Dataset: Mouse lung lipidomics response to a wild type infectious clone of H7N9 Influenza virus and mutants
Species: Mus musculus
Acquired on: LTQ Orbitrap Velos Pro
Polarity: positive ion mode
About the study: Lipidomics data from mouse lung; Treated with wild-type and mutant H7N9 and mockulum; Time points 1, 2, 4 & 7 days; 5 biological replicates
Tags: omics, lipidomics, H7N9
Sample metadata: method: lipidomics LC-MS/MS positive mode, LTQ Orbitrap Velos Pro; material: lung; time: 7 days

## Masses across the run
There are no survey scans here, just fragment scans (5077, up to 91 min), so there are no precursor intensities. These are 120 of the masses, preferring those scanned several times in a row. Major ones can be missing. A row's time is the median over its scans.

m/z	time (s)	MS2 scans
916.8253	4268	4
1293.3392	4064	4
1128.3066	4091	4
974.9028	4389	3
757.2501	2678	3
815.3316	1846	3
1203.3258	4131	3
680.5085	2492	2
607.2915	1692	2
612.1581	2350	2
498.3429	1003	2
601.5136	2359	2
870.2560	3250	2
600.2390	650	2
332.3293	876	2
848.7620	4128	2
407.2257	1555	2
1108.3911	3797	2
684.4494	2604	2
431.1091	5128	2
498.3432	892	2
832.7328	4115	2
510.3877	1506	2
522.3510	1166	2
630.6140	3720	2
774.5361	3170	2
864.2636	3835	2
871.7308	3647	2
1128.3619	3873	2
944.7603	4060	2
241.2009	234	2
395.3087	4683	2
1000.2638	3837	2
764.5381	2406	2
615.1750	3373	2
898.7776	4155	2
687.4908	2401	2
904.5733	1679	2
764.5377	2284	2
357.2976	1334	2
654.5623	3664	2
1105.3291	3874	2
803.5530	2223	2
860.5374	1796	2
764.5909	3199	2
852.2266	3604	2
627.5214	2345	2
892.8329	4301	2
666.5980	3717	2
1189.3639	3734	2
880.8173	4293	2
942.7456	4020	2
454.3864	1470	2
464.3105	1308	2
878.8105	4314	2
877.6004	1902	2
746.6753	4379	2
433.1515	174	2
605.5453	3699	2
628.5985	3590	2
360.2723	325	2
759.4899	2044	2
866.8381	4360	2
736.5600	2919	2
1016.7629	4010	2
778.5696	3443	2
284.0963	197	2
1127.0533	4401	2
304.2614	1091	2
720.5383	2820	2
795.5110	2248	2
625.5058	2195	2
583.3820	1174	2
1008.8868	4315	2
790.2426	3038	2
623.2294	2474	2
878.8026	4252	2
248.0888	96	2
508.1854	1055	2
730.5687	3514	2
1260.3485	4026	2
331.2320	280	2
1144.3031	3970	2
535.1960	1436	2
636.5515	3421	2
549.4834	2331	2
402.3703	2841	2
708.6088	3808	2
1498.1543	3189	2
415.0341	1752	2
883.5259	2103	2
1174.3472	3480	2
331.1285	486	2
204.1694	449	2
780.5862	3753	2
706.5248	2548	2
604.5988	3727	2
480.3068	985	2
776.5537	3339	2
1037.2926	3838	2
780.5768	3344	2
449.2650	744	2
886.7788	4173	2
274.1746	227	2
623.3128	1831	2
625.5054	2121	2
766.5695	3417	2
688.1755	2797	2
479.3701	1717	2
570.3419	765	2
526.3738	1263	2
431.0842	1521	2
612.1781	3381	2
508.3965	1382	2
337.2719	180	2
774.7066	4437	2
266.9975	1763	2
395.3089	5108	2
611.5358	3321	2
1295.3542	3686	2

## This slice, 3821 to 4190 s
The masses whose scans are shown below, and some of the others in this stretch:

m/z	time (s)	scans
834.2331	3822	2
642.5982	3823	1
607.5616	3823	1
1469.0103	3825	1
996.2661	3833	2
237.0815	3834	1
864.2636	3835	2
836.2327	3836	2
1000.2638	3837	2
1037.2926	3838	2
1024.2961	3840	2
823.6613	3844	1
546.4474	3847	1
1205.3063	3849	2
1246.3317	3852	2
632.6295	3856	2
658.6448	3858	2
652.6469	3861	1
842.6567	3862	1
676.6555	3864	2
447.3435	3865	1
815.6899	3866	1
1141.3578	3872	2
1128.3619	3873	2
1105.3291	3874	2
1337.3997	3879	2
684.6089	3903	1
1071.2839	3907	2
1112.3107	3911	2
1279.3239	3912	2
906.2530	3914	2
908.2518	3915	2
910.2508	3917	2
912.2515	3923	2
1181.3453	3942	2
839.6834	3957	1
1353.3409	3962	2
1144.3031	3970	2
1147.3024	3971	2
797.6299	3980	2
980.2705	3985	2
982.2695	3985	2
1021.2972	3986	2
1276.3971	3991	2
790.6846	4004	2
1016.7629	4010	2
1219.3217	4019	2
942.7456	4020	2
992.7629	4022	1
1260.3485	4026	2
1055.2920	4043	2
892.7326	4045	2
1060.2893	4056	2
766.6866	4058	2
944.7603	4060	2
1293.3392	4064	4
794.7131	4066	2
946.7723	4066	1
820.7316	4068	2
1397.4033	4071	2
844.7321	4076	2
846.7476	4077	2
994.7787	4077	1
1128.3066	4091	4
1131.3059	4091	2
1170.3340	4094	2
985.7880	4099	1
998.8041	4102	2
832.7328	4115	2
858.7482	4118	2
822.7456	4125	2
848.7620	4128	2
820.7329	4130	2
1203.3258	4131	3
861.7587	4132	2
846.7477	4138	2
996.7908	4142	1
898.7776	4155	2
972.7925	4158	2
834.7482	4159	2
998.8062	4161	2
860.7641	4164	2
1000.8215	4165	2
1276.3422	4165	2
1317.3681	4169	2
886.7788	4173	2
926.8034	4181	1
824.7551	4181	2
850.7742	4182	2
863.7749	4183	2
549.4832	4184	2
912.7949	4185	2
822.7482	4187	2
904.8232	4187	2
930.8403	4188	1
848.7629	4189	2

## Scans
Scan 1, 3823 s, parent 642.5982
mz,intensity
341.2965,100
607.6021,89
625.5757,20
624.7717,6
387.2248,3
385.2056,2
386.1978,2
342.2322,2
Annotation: Composition C39H80NO5+; not identified further. Some main peaks are unassigned, so the spectrum may be mixed.

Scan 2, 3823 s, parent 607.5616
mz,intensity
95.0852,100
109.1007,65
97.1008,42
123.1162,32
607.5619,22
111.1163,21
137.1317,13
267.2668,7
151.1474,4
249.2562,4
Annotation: Composition C39H75O4+; not identified further.
Peaks: 607.5619 C39H75O4+ (precursor); 267.2668 C18H35O+; 249.2562 C18H33+; 151.1474 C11H19+; 137.1317 C10H17+; 123.1162 C9H15+; 111.1163 C8H15+; 109.1007 C8H13+; 97.1008 C7H13+; 95.0852 C7H11+

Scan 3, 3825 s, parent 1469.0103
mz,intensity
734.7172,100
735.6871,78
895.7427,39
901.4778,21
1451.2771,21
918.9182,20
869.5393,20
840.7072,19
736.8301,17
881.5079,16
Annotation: Best ion formula, uncertain: C81H148NO17P2+. A better scan would help confirm this. Some main peaks are unassigned, so the spectrum may be mixed.

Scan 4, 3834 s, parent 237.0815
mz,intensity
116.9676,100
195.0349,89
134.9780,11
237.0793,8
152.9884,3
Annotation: Likely inorganic or metal-containing ion.

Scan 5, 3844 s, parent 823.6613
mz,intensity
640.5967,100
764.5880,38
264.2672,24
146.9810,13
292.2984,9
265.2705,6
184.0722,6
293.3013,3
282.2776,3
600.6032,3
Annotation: Ion C46H93N2NaO6P+, likely [M+Na]+ of C46H93N2O6P; structure open.
Peaks: 764.5880 C43H84NNaO6P+ loss of C3H9N; 292.2984 C20H38N+; 264.2672 C18H34N+; 146.9810 C2H5NaO4P+

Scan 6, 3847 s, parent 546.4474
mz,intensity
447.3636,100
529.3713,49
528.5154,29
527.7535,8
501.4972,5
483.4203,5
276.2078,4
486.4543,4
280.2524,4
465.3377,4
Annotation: Best ion formula, uncertain: C34H60NO4+.

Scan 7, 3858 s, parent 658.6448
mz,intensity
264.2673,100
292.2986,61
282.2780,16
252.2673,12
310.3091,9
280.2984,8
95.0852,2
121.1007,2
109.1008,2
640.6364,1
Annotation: ceramide; Cer 44:2;O2; C44H85NO3; [M+H-H2O]+.
Peaks: 310.3091 C20H40NO+; 292.2986 C20H38N+; 282.2780 C18H36NO+; 280.2984 C19H38N+; 264.2673 C18H34N+; 252.2673 C17H34N+

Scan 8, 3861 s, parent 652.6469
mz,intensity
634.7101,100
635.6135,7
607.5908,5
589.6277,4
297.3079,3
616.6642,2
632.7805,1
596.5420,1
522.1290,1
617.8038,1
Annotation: Likely inorganic or metal-containing ion.

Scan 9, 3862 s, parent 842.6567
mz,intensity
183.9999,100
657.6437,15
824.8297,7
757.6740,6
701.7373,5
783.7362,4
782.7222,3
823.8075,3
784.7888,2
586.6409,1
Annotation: Best ion formula, uncertain: C48H93NO8P+.
Peaks: 183.9999 C3H7NO6P+

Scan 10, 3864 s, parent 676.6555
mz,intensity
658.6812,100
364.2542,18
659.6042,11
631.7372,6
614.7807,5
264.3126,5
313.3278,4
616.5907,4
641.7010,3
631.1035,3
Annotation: Best ion formula, uncertain: C44H86NO3+. A better scan would help confirm this.

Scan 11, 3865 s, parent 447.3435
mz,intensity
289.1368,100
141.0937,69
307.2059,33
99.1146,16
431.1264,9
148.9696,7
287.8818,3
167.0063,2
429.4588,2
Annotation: Best ion formula, uncertain: C28H47O4+. Some main peaks are unassigned, so the spectrum may be mixed.

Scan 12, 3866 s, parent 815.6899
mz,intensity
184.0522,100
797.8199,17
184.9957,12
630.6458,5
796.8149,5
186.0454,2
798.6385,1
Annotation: Tentatively the lipid SM 42:1;O2 (C47H95N2O6P, [M+H]+).
Peaks: 184.9957 C2H6N2O6P+

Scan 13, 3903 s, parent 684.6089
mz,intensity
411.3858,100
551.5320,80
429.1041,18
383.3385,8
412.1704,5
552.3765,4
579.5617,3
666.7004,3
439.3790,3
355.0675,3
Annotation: Composition C41H82NO6+; not identified further. A better scan would help confirm this.

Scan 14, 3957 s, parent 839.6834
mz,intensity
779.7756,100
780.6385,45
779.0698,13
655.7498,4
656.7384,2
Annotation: Best ion formula, uncertain: C47H95N2NaO6P+. The selected precursor is its M+2 isotope peak.

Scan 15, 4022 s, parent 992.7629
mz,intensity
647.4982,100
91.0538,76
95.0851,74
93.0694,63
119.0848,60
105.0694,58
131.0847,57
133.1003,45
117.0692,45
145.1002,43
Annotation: Lipid: TG 62:14 (C65H98O6, [M+NH4]+).
Peaks: 647.4982 C43H67O4+; 145.1002 C11H13+; 133.1003 C10H13+; 131.0847 C10H11+; 119.0848 C9H11+; 117.0692 C9H9+; 105.0694 C8H9+; 95.0851 C7H11+; 93.0694 C7H9+; 91.0538 C7H7+

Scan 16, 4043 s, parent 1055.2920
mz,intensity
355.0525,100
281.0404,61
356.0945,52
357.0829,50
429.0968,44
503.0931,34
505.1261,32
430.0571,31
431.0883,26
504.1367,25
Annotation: Likely siloxane background ion. A better scan would help confirm this.

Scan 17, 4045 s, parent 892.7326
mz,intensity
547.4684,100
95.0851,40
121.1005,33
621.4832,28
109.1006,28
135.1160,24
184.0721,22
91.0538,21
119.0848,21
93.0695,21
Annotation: Level 3: TG 54:8 | C57H94O6 | [M+NH4]+. Sum composition; the individual chains are not resolved.
Peaks: 621.4832 C41H65O4+; 547.4684 C35H63O4+; 135.1160 C10H15+; 121.1005 C9H13+; 119.0848 C9H11+; 109.1006 C8H13+; 95.0851 C7H11+; 93.0695 C7H9+; 91.0538 C7H7+

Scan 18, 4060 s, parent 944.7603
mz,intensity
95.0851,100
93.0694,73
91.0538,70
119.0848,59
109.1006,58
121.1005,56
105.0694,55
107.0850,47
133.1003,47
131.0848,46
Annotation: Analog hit: TG 58:8 | [M+NH4]+ | delta -4.0313 | -H4. 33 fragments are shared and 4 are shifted. So [M+NH4]+ of C61H98O6. Probably four fewer hydrogens (two more double bonds or rings); the site is not known. Treat the relationship as a lead only.
Peaks: 133.1003 C10H13+; 131.0848 C10H11+; 121.1005 C9H13+; 119.0848 C9H11+; 109.1006 C8H13+; 107.0850 C8H11+; 105.0694 C8H9+; 95.0851 C7H11+; 93.0694 C7H9+; 91.0538 C7H7+

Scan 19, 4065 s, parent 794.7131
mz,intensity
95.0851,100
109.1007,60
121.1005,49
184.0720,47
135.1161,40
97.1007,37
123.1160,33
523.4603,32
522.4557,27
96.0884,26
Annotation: By mass alone: 135.1161 C10H15+, 123.1160 C9H15+, 121.1005 C9H13+, 109.1007 C8H13+, 97.1007 C7H13+, 95.0851 C7H11+.

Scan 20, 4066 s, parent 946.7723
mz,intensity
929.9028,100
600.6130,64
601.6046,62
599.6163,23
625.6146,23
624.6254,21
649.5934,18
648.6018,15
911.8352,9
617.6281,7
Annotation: Best ion formula, uncertain: C61H102NO6+. The selected precursor is its M+2 isotope peak.

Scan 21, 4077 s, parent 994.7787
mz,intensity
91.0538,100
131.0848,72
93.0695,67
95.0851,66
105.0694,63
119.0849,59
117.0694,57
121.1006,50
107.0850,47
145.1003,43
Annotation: Best ion formula, uncertain: C65H104NO6+.
Peaks: 145.1003 C11H13+; 131.0848 C10H11+; 121.1006 C9H13+; 119.0849 C9H11+; 117.0694 C9H9+; 107.0850 C8H11+; 105.0694 C8H9+; 95.0851 C7H11+; 93.0695 C7H9+; 91.0538 C7H7+

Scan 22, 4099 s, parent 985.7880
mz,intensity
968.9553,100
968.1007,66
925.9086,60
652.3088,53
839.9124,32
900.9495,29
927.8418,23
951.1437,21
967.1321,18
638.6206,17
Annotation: Best ion formula, uncertain: C63H105N2O6+. This ion alone may not settle the call.

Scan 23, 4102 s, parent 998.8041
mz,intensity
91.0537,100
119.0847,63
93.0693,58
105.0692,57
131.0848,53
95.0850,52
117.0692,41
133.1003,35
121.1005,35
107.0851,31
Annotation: Best ion formula, uncertain: C65H106NO6+. The selected precursor is its M+2 isotope peak.

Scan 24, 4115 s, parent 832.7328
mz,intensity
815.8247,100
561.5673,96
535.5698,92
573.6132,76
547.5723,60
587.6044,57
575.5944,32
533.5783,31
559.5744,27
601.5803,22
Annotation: Best ion formula, uncertain: C52H98NO6+.

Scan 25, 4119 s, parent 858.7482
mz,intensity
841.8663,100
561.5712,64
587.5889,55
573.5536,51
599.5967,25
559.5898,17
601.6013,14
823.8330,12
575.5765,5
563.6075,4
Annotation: Best ion formula, uncertain: C54H100NO6+.

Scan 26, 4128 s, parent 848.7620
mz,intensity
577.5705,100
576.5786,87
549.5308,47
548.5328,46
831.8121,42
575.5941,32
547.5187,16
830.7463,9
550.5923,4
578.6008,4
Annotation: Composition C53H102NO6+; not identified further. A better scan would help confirm this.

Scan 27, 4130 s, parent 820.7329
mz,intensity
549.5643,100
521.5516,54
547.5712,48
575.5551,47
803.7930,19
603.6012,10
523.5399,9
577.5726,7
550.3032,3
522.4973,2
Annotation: Best ion formula, uncertain: C51H98NO6+.

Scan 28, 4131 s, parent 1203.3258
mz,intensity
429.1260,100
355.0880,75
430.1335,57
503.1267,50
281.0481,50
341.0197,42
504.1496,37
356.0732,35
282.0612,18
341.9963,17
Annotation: Likely siloxane background ion. A better scan would help confirm this.

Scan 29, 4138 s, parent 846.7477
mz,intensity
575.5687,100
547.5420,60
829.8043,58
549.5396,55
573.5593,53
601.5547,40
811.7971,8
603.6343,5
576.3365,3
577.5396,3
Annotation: Best ion formula, uncertain: C53H100NO6+.

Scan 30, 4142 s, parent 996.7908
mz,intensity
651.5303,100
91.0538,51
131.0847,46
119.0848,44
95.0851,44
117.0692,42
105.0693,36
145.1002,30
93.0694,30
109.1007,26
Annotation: Lipid: TG 62:12 (C65H102O6, [M+NH4]+).
Peaks: 651.5303 C43H71O4+; 145.1002 C11H13+; 131.0847 C10H11+; 119.0848 C9H11+; 117.0692 C9H9+; 109.1007 C8H13+; 105.0693 C8H9+; 95.0851 C7H11+; 93.0694 C7H9+; 91.0538 C7H7+

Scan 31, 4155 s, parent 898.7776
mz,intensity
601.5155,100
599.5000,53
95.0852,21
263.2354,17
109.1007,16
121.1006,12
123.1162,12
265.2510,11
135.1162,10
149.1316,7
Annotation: Level 3: TG 54:5 | C57H100O6 | [M+NH4]+.
Peaks: 601.5155 C39H69O4+; 599.5000 C39H67O4+; 265.2510 C18H33O+; 263.2354 C18H31O+; 149.1316 C11H17+; 135.1162 C10H15+; 123.1162 C9H15+; 121.1006 C9H13+; 109.1007 C8H13+; 95.0852 C7H11+

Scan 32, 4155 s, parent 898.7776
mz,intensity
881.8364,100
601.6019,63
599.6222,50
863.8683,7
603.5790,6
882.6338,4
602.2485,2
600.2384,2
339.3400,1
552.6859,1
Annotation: Best ion formula, uncertain: C57H104NO6+. A better scan would help confirm this.

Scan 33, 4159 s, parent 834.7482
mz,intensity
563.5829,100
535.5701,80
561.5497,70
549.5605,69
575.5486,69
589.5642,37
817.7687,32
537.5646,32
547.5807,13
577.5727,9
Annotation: Best ion formula, uncertain: C52H100NO6+.

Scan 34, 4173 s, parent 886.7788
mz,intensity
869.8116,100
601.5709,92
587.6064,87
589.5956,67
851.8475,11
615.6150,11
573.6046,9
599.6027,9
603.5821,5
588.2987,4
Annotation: Composition C56H104NO6+; not identified further. A better scan would help confirm this.

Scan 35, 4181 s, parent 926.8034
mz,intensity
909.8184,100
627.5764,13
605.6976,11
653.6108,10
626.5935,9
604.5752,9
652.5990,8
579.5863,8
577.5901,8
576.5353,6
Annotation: Best ion formula, uncertain: C57H109NNaO6+. This ion alone may not settle the call.

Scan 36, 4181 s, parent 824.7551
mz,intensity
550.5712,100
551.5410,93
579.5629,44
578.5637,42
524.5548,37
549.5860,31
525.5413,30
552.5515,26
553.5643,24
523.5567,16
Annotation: Best ion formula, uncertain: C51H100NO6+. The selected precursor is its M+2 isotope peak.

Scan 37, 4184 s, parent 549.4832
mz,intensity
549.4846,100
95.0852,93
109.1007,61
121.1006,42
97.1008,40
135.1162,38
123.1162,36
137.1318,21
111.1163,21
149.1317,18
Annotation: Composition C35H65O4+; not identified further.
Peaks: 549.4846 C35H65O4+ (precursor); 149.1317 C11H17+; 137.1318 C10H17+; 135.1162 C10H15+; 123.1162 C9H15+; 121.1006 C9H13+; 111.1163 C8H15+; 109.1007 C8H13+; 97.1008 C7H13+; 95.0852 C7H11+

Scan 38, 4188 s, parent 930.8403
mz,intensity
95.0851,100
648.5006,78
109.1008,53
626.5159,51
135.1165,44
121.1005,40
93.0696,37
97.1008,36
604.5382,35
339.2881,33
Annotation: Best ion formula, uncertain: C59H112NO6+.
Peaks: 604.5382 C39H72O4+•; 339.2881 C21H39O3+; 135.1165 C10H15+; 121.1005 C9H13+; 109.1008 C8H13+; 97.1008 C7H13+; 95.0851 C7H11+; 93.0696 C7H9+

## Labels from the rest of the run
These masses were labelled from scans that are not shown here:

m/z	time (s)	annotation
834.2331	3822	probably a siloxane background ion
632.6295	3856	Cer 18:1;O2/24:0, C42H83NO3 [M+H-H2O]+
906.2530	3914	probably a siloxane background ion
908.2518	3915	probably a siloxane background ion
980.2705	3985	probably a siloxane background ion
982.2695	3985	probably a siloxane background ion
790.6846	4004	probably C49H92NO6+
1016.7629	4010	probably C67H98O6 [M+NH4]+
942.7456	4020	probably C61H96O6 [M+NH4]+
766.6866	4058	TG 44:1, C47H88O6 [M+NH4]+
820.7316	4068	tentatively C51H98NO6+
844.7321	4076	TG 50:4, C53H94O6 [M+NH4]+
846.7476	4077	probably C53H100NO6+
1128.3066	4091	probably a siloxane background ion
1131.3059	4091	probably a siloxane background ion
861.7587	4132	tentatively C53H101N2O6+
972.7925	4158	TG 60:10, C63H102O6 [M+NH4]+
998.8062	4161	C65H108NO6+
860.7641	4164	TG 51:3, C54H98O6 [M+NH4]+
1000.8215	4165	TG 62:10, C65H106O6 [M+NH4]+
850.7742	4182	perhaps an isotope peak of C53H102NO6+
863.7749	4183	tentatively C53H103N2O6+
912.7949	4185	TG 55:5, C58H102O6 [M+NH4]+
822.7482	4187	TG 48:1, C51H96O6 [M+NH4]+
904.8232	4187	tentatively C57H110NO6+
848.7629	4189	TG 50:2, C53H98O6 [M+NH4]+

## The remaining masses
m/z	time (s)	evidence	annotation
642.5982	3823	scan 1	probably C39H80NO5+ (the spectrum may be mixed)
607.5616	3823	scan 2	C39H75O4+
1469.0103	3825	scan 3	tentatively C81H148NO17P2+ (the spectrum may be mixed)
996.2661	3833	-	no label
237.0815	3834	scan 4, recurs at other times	probably an inorganic or metal-containing ion (perhaps background, or a peak's tail)
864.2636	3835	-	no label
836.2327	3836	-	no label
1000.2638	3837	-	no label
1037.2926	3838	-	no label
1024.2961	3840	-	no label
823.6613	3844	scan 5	probably C46H93N2O6P [M+Na]+
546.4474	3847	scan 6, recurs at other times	tentatively C34H60NO4+ (perhaps background, or a peak's tail)
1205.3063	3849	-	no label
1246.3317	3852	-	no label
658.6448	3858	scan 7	Cer 44:2;O2, C44H85NO3 [M+H-H2O]+
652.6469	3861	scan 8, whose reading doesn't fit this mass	no label
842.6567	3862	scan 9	tentatively C48H93NO8P+
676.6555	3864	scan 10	tentatively C44H86NO3+
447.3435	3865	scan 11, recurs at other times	tentatively C28H47O4+ (the spectrum may be mixed) (perhaps background, or a peak's tail)
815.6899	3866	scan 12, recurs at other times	tentatively SM 42:1;O2, C47H95N2O6P [M+H]+ (perhaps background, or a peak's tail)
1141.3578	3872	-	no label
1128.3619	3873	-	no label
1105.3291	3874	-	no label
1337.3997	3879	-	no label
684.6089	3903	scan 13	probably C41H82NO6+
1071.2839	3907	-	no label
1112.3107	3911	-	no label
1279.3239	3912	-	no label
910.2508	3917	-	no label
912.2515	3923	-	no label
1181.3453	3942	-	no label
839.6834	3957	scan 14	perhaps an isotope peak of C47H95N2NaO6P+
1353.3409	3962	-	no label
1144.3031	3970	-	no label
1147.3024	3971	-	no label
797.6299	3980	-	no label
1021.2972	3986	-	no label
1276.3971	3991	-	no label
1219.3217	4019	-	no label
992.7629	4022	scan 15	TG 62:14, C65H98O6 [M+NH4]+
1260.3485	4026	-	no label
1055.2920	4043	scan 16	probably a siloxane background ion
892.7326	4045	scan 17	TG 54:8, C57H94O6 [M+NH4]+
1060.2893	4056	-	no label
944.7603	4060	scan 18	probably C61H98O6 [M+NH4]+
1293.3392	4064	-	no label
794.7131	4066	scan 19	no label
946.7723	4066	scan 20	perhaps an isotope peak of C61H102NO6+
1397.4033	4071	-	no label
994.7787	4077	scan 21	tentatively C65H104NO6+
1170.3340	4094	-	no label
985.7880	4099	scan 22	tentatively C63H105N2O6+
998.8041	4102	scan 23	perhaps an isotope peak of C65H106NO6+
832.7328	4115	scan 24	tentatively C52H98NO6+
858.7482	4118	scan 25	tentatively C54H100NO6+
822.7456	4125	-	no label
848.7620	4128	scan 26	probably C53H102NO6+
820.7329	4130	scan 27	tentatively C51H98NO6+
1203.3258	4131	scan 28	probably a siloxane background ion
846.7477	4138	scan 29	tentatively C53H100NO6+
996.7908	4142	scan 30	TG 62:12, C65H102O6 [M+NH4]+
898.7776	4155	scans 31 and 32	TG 54:5, C57H100O6 [M+NH4]+
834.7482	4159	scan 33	tentatively C52H100NO6+
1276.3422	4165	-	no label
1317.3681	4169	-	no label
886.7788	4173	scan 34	probably C56H104NO6+
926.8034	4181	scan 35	tentatively C57H109NNaO6+
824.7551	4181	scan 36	perhaps an isotope peak of C51H100NO6+
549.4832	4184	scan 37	C35H65O4+
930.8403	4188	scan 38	tentatively C59H112NO6+